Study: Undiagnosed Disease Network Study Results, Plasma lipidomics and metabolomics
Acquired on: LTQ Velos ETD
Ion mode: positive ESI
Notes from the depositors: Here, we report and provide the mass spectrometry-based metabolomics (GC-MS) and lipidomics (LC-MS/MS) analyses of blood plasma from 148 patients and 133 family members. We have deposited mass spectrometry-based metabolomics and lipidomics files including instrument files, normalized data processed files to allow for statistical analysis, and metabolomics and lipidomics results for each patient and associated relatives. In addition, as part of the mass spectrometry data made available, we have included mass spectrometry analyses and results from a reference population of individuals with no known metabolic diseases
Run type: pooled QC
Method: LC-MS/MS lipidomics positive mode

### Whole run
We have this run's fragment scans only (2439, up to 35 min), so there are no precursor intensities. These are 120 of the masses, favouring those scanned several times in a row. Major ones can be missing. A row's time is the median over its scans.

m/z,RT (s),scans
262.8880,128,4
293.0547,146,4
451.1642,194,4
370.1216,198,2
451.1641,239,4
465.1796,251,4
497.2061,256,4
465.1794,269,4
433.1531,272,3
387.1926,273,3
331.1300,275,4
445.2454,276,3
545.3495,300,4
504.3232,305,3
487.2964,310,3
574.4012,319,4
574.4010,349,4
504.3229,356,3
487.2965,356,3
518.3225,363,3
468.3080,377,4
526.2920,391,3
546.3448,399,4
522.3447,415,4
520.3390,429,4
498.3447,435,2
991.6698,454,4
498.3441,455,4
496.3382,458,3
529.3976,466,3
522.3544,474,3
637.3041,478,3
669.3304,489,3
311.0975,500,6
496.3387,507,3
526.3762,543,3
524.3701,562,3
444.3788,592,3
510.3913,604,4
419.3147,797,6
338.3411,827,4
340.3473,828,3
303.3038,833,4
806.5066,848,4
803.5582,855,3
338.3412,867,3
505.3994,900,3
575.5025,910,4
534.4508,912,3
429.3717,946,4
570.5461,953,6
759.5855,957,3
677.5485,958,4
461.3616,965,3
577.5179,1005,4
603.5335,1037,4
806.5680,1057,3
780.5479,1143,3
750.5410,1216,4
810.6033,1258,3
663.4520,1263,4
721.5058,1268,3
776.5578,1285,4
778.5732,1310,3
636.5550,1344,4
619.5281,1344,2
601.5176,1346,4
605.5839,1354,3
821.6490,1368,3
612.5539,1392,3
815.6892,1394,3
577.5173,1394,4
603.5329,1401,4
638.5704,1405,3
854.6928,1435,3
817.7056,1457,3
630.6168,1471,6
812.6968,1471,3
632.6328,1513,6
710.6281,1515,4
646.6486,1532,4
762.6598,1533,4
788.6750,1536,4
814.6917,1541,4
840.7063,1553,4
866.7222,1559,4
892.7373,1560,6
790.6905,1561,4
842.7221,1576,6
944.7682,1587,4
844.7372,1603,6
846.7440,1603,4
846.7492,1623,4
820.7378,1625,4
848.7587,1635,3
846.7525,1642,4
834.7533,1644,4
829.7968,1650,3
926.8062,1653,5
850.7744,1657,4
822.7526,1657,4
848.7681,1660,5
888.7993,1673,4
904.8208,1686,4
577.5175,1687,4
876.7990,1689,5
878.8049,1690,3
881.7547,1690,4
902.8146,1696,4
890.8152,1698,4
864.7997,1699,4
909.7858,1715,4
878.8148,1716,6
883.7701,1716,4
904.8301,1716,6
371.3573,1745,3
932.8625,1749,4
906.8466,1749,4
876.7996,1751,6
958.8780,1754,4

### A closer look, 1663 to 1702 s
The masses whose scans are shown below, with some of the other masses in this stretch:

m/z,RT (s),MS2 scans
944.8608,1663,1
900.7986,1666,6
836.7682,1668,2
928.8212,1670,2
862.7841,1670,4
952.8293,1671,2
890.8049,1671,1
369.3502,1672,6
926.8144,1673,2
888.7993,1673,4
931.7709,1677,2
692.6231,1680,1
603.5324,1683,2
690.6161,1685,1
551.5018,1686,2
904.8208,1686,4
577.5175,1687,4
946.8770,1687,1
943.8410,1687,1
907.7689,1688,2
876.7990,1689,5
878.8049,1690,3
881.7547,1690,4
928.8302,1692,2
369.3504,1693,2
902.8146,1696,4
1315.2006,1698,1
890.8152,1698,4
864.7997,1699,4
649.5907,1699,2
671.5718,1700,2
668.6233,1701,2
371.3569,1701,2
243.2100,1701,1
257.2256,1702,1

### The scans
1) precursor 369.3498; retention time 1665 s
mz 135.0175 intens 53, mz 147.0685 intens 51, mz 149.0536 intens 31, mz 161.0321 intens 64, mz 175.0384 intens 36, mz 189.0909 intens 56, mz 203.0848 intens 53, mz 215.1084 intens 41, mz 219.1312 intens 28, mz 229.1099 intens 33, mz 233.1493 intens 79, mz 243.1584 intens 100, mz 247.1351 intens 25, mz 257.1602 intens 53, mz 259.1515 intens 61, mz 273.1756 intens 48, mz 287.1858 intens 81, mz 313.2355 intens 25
Composition C27H45+; not identified further. A better scan would help confirm this. Some main peaks are unassigned, so the spectrum may be mixed.

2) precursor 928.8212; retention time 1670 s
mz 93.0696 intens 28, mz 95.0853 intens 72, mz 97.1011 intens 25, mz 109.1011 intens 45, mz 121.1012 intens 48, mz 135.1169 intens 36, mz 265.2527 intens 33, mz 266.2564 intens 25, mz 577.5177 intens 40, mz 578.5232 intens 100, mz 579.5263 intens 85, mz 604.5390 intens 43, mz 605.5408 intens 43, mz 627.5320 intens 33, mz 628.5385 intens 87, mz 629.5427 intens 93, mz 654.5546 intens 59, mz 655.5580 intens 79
Composition C59H108NO6+; not identified further. What was isolated is the M+2 isotope of that ion.

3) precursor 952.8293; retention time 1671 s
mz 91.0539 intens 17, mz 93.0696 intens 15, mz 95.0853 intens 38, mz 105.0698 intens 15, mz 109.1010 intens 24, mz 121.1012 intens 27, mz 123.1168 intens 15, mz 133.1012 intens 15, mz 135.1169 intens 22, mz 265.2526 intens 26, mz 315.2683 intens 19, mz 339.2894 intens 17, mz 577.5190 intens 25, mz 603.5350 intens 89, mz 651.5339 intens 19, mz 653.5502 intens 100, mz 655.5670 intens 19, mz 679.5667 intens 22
Level 3: TG 58:6 | C61H106O6 | [M+NH4]+. Only the total of carbons and double bonds is known.
Annotated peaks: 91.0539 C7H7+ | 93.0696 C7H9+ | 95.0853 C7H11+ | 105.0698 C8H9+ | 109.1010 C8H13+ | 121.1012 C9H13+ | 123.1168 C9H15+ | 133.1012 C10H13+ | 135.1169 C10H15+ | 265.2526 C18H33O+ | 315.2683 C22H35O+ | 339.2894 C21H39O3+ | 577.5190 C37H69O4+ | 603.5350 C39H71O4+ | 651.5339 C43H71O4+ | 653.5502 C43H73O4+ | 655.5670 C43H75O4+ | 679.5667 C45H75O4+

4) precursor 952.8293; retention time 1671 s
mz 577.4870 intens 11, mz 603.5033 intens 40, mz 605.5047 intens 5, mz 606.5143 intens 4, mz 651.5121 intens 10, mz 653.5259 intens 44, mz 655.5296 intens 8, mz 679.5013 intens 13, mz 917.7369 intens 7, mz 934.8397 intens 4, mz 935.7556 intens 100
Composition C61H110NO6+; not identified further. A better scan would help confirm this. Some main peaks are unassigned, so the spectrum may be mixed.

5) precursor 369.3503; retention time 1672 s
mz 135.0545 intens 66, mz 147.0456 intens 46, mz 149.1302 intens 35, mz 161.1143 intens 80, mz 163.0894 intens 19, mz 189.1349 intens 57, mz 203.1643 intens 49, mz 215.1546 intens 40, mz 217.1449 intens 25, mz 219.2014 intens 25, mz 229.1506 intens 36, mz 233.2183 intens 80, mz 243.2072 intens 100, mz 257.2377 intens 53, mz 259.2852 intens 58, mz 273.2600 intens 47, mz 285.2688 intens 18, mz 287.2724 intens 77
Ion formula probably C27H45+. A better scan would help confirm this. Some main peaks are unassigned, so the spectrum may be mixed.

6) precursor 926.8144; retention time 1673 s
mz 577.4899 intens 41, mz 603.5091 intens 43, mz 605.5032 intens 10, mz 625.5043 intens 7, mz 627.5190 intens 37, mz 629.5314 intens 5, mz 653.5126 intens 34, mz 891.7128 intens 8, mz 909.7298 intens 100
Composition C59H108NO6+; not identified further. A better scan would help confirm this. Some main peaks are unassigned, so the spectrum may be mixed.

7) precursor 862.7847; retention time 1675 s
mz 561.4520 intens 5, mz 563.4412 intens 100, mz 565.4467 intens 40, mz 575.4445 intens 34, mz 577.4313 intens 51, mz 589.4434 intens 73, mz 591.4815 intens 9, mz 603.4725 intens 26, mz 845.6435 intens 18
Composition C54H104NO6+; not identified further. A better scan would help confirm this. Some main peaks are unassigned, so the spectrum may be mixed.

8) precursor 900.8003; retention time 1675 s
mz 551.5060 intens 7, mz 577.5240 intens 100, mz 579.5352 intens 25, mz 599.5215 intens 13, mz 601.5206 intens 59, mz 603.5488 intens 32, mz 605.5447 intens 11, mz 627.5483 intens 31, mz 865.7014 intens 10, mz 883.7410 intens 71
Composition C57H106NO6+; not identified further.

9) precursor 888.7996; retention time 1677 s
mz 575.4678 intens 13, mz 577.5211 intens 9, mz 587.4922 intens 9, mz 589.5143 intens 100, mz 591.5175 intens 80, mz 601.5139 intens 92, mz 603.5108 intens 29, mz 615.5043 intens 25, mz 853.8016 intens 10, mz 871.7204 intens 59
Composition C56H106NO6+; not identified further.

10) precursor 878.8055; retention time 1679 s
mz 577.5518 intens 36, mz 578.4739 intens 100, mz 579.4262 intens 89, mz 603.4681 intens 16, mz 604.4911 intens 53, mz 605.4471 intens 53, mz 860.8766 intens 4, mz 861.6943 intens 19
Ion formula probably C55H106NO6+. What was isolated is the M+2 isotope of that ion.

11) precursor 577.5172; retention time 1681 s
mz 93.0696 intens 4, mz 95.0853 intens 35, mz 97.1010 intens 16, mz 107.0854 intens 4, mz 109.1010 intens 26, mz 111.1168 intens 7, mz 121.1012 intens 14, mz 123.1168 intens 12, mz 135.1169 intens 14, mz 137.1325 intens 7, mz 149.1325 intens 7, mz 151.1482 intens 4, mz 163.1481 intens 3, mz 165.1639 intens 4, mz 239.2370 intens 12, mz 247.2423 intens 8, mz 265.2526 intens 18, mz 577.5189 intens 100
Composition C37H69O4+; not identified further. Class: Glycerolipids.
Annotated peaks: 93.0696 C7H9+ | 95.0853 C7H11+ | 97.1010 C7H13+ | 107.0854 C8H11+ | 109.1010 C8H13+ | 111.1168 C8H15+ | 121.1012 C9H13+ | 123.1168 C9H15+ | 135.1169 C10H15+ | 137.1325 C10H17+ | 149.1325 C11H17+ | 151.1482 C11H19+ | 163.1481 C12H19+ | 165.1639 C12H21+ | 239.2370 C16H31O+ | 247.2423 C18H31+ | 265.2526 C18H33O+ | 577.5189 precursor

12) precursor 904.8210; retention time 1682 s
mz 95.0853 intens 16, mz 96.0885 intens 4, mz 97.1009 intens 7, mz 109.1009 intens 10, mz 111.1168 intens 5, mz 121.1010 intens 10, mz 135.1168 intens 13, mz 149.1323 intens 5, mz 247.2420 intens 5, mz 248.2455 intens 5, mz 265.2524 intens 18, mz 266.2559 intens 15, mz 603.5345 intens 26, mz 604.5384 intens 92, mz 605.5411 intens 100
Composition C57H108NO6+; not identified further. What was isolated is the M+2 isotope of that ion.

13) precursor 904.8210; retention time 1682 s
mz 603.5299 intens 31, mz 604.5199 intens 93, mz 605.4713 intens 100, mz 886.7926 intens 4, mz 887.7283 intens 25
Composition C57H108NO6+; not identified further. What was isolated is the M+2 isotope of that ion.

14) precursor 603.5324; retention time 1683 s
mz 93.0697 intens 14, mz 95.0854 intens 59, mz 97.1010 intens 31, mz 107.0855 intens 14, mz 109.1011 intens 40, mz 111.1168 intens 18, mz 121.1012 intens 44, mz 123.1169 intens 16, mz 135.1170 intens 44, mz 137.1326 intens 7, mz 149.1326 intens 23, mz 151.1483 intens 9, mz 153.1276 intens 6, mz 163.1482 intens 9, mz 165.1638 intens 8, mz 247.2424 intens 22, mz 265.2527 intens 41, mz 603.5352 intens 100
Composition C39H71O4+; not identified further. Class: Glycerolipids.
Annotated peaks: 93.0697 C7H9+ | 95.0854 C7H11+ | 97.1010 C7H13+ | 107.0855 C8H11+ | 109.1011 C8H13+ | 111.1168 C8H15+ | 121.1012 C9H13+ | 123.1169 C9H15+ | 135.1170 C10H15+ | 137.1326 C10H17+ | 149.1326 C11H17+ | 151.1483 C11H19+ | 153.1276 C10H17O+ | 163.1482 C12H19+ | 165.1638 C12H21+ | 247.2424 C18H31+ | 265.2527 C18H33O+ | 603.5352 precursor

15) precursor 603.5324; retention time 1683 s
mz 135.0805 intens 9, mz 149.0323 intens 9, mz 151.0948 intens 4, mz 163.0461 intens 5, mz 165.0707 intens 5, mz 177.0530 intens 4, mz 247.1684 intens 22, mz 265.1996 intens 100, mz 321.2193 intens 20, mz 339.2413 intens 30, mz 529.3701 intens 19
Composition C39H71O4+; not identified further. A better scan would help confirm this. Some main peaks are unassigned, so the spectrum may be mixed.

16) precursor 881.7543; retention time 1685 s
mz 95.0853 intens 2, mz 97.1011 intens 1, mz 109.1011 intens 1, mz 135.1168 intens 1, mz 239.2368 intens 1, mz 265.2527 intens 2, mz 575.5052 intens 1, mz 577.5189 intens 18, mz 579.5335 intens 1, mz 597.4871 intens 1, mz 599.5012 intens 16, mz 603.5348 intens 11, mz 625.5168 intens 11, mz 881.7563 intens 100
C55H102NaO6+; most likely C55H102O6 as [M+Na]+. No structure assigned. Class: Glycerolipids.
Annotated peaks: 95.0853 C7H11+ | 97.1011 C7H13+ | 109.1011 C8H13+ | 135.1168 C10H15+ | 239.2368 C16H31O+ | 265.2527 C18H33O+ | 575.5052 C37H67O4+ | 577.5189 C37H69O4+ | 597.4871 C37H66NaO4+ | 599.5012 C37H68NaO4+ | 603.5348 C39H71O4+ | 625.5168 C39H70NaO4+ | 881.7563 precursor

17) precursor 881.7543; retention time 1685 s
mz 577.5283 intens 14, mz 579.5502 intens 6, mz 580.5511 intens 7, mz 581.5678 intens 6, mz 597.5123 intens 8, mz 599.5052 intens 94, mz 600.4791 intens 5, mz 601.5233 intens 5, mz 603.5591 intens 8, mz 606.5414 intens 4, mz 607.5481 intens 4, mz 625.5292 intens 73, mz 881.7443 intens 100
C55H102NaO6+; most likely C55H102O6 as [M+Na]+. No structure assigned. Class: Glycerolipids. A better scan would help confirm this.
Annotated peaks: 579.5502 C41H71O+ | 599.5052 C39H67O4+

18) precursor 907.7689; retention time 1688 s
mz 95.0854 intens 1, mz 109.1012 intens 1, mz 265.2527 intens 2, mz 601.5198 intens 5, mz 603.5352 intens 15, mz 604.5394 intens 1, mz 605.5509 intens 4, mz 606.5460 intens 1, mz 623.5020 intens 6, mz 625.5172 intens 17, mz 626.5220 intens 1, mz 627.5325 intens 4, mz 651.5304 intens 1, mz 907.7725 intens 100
C57H104NaO6+; most likely C57H104O6 as [M+Na]+. No structure assigned. Class: Glycerolipids.
Annotated peaks: 95.0854 C7H11+ | 109.1012 C8H13+ | 265.2527 C18H33O+ | 601.5198 C39H69O4+ | 603.5352 C39H71O4+ | 605.5509 C39H73O4+ | 623.5020 C39H68NaO4+ | 651.5304 C41H72NaO4+ | 907.7725 precursor

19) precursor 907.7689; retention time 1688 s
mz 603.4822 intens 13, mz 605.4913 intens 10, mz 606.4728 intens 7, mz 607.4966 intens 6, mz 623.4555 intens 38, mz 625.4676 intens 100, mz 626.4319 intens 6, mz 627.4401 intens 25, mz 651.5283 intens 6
Composition C54H103N2O8+; not identified further. A better scan would help confirm this.
Annotated peaks: 603.4822 C34H67O8+ | 606.4728 C36H64NO6+ | 625.4676 C36H65O8+

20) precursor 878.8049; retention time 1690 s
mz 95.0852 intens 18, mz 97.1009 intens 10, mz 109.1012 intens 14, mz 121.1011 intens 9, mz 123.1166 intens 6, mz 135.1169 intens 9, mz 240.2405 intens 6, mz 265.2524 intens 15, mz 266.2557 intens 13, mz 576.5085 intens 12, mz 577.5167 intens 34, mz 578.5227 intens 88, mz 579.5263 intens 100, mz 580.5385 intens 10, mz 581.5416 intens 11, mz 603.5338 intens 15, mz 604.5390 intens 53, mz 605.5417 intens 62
Ion formula probably C55H106NO6+. What was isolated is the M+2 isotope of that ion.

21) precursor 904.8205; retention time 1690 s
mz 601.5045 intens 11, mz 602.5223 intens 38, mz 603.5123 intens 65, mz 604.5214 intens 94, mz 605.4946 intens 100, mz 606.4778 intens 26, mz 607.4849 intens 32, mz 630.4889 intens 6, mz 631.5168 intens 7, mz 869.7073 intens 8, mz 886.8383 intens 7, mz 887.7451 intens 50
Ion formula probably C57H108NO6+. What was isolated is the M+2 isotope of that ion.

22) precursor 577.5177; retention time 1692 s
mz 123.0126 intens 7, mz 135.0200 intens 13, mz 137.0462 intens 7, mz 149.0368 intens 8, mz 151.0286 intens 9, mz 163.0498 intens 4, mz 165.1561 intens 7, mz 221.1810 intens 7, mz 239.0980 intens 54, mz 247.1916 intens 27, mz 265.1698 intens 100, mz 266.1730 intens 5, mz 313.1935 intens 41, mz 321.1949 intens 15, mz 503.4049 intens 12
Composition C37H69O4+; not identified further. A better scan would help confirm this. Some main peaks are unassigned, so the spectrum may be mixed.

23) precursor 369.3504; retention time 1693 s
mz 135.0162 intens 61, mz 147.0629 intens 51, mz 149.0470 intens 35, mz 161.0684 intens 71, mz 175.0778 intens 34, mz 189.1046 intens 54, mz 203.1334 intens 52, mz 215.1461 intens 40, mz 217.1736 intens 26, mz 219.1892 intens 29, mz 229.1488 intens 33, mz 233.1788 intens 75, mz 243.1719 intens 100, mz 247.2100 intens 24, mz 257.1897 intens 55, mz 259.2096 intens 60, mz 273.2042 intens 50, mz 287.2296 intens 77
Composition C27H45+; not identified further. A better scan would help confirm this. Some main peaks are unassigned, so the spectrum may be mixed.

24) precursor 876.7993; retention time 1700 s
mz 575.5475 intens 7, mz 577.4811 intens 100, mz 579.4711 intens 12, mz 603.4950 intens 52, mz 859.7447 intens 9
This mass peaks at the same time as that of scan 16, and together they fit one molecule, C55H102O6, as [M+Na]+ there and [M+NH4]+ here. That would make the ion C55H106NO6+.
Annotated peaks: 577.4811 C36H65O5+

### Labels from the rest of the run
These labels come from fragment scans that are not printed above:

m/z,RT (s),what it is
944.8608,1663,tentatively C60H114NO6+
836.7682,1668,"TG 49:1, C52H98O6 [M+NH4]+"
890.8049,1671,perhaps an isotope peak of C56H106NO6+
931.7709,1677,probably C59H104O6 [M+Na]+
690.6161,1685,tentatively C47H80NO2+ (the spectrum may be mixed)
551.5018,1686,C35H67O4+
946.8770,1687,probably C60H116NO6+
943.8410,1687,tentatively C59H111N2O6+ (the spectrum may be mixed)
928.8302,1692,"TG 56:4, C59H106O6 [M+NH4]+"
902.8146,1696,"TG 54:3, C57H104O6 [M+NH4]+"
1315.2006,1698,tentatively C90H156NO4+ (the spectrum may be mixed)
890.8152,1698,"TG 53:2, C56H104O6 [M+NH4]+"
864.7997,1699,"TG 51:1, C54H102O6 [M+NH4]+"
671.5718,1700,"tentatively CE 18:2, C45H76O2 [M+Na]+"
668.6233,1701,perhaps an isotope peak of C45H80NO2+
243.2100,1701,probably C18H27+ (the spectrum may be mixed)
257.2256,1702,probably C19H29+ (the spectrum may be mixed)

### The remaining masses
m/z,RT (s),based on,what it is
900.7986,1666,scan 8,probably C57H106NO6+
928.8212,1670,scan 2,perhaps an isotope peak of C59H108NO6+
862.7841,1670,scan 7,probably C54H104NO6+ (the spectrum may be mixed)
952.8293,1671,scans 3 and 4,"TG 58:6, C61H106O6 [M+NH4]+"
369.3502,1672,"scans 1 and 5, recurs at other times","probably C27H45+ (the spectrum may be mixed) (perhaps background, or a peak's tail)"
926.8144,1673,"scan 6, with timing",probably [M+NH4]+ of the molecule that gives 931.7709 (C59H104O6)
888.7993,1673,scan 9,probably C56H106NO6+
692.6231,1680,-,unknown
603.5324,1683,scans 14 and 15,C39H71O4+
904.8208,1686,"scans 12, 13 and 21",perhaps an isotope peak of C57H108NO6+
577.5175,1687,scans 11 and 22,C37H69O4+
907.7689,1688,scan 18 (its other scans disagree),probably C57H104O6 [M+Na]+
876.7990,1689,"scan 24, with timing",probably [M+NH4]+ of the molecule that gives 881.7547 (C55H102O6)
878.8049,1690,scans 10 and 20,perhaps an isotope peak of C55H106NO6+
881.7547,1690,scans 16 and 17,probably C55H102O6 [M+Na]+
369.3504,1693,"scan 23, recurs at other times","probably C27H45+ (the spectrum may be mixed) (perhaps background, or a peak's tail)"
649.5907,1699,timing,probably [M+H]+ of the molecule that gives 671.5718 (tentatively CE 18:2)
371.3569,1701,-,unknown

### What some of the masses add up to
- At 1677 s, 2 masses probably come from one molecule, C59H104O6: 931.7709 [M+Na]+ and 926.8144 [M+NH4]+.
- At 1690 s, 2 masses probably come from one molecule, C55H102O6: 881.7547 [M+Na]+ and 876.7990 [M+NH4]+.
- At 1700 s, 2 masses probably come from one molecule, tentatively CE 18:2 (C45H76O2): 671.5718 [M+Na]+ and 649.5907 [M+H]+.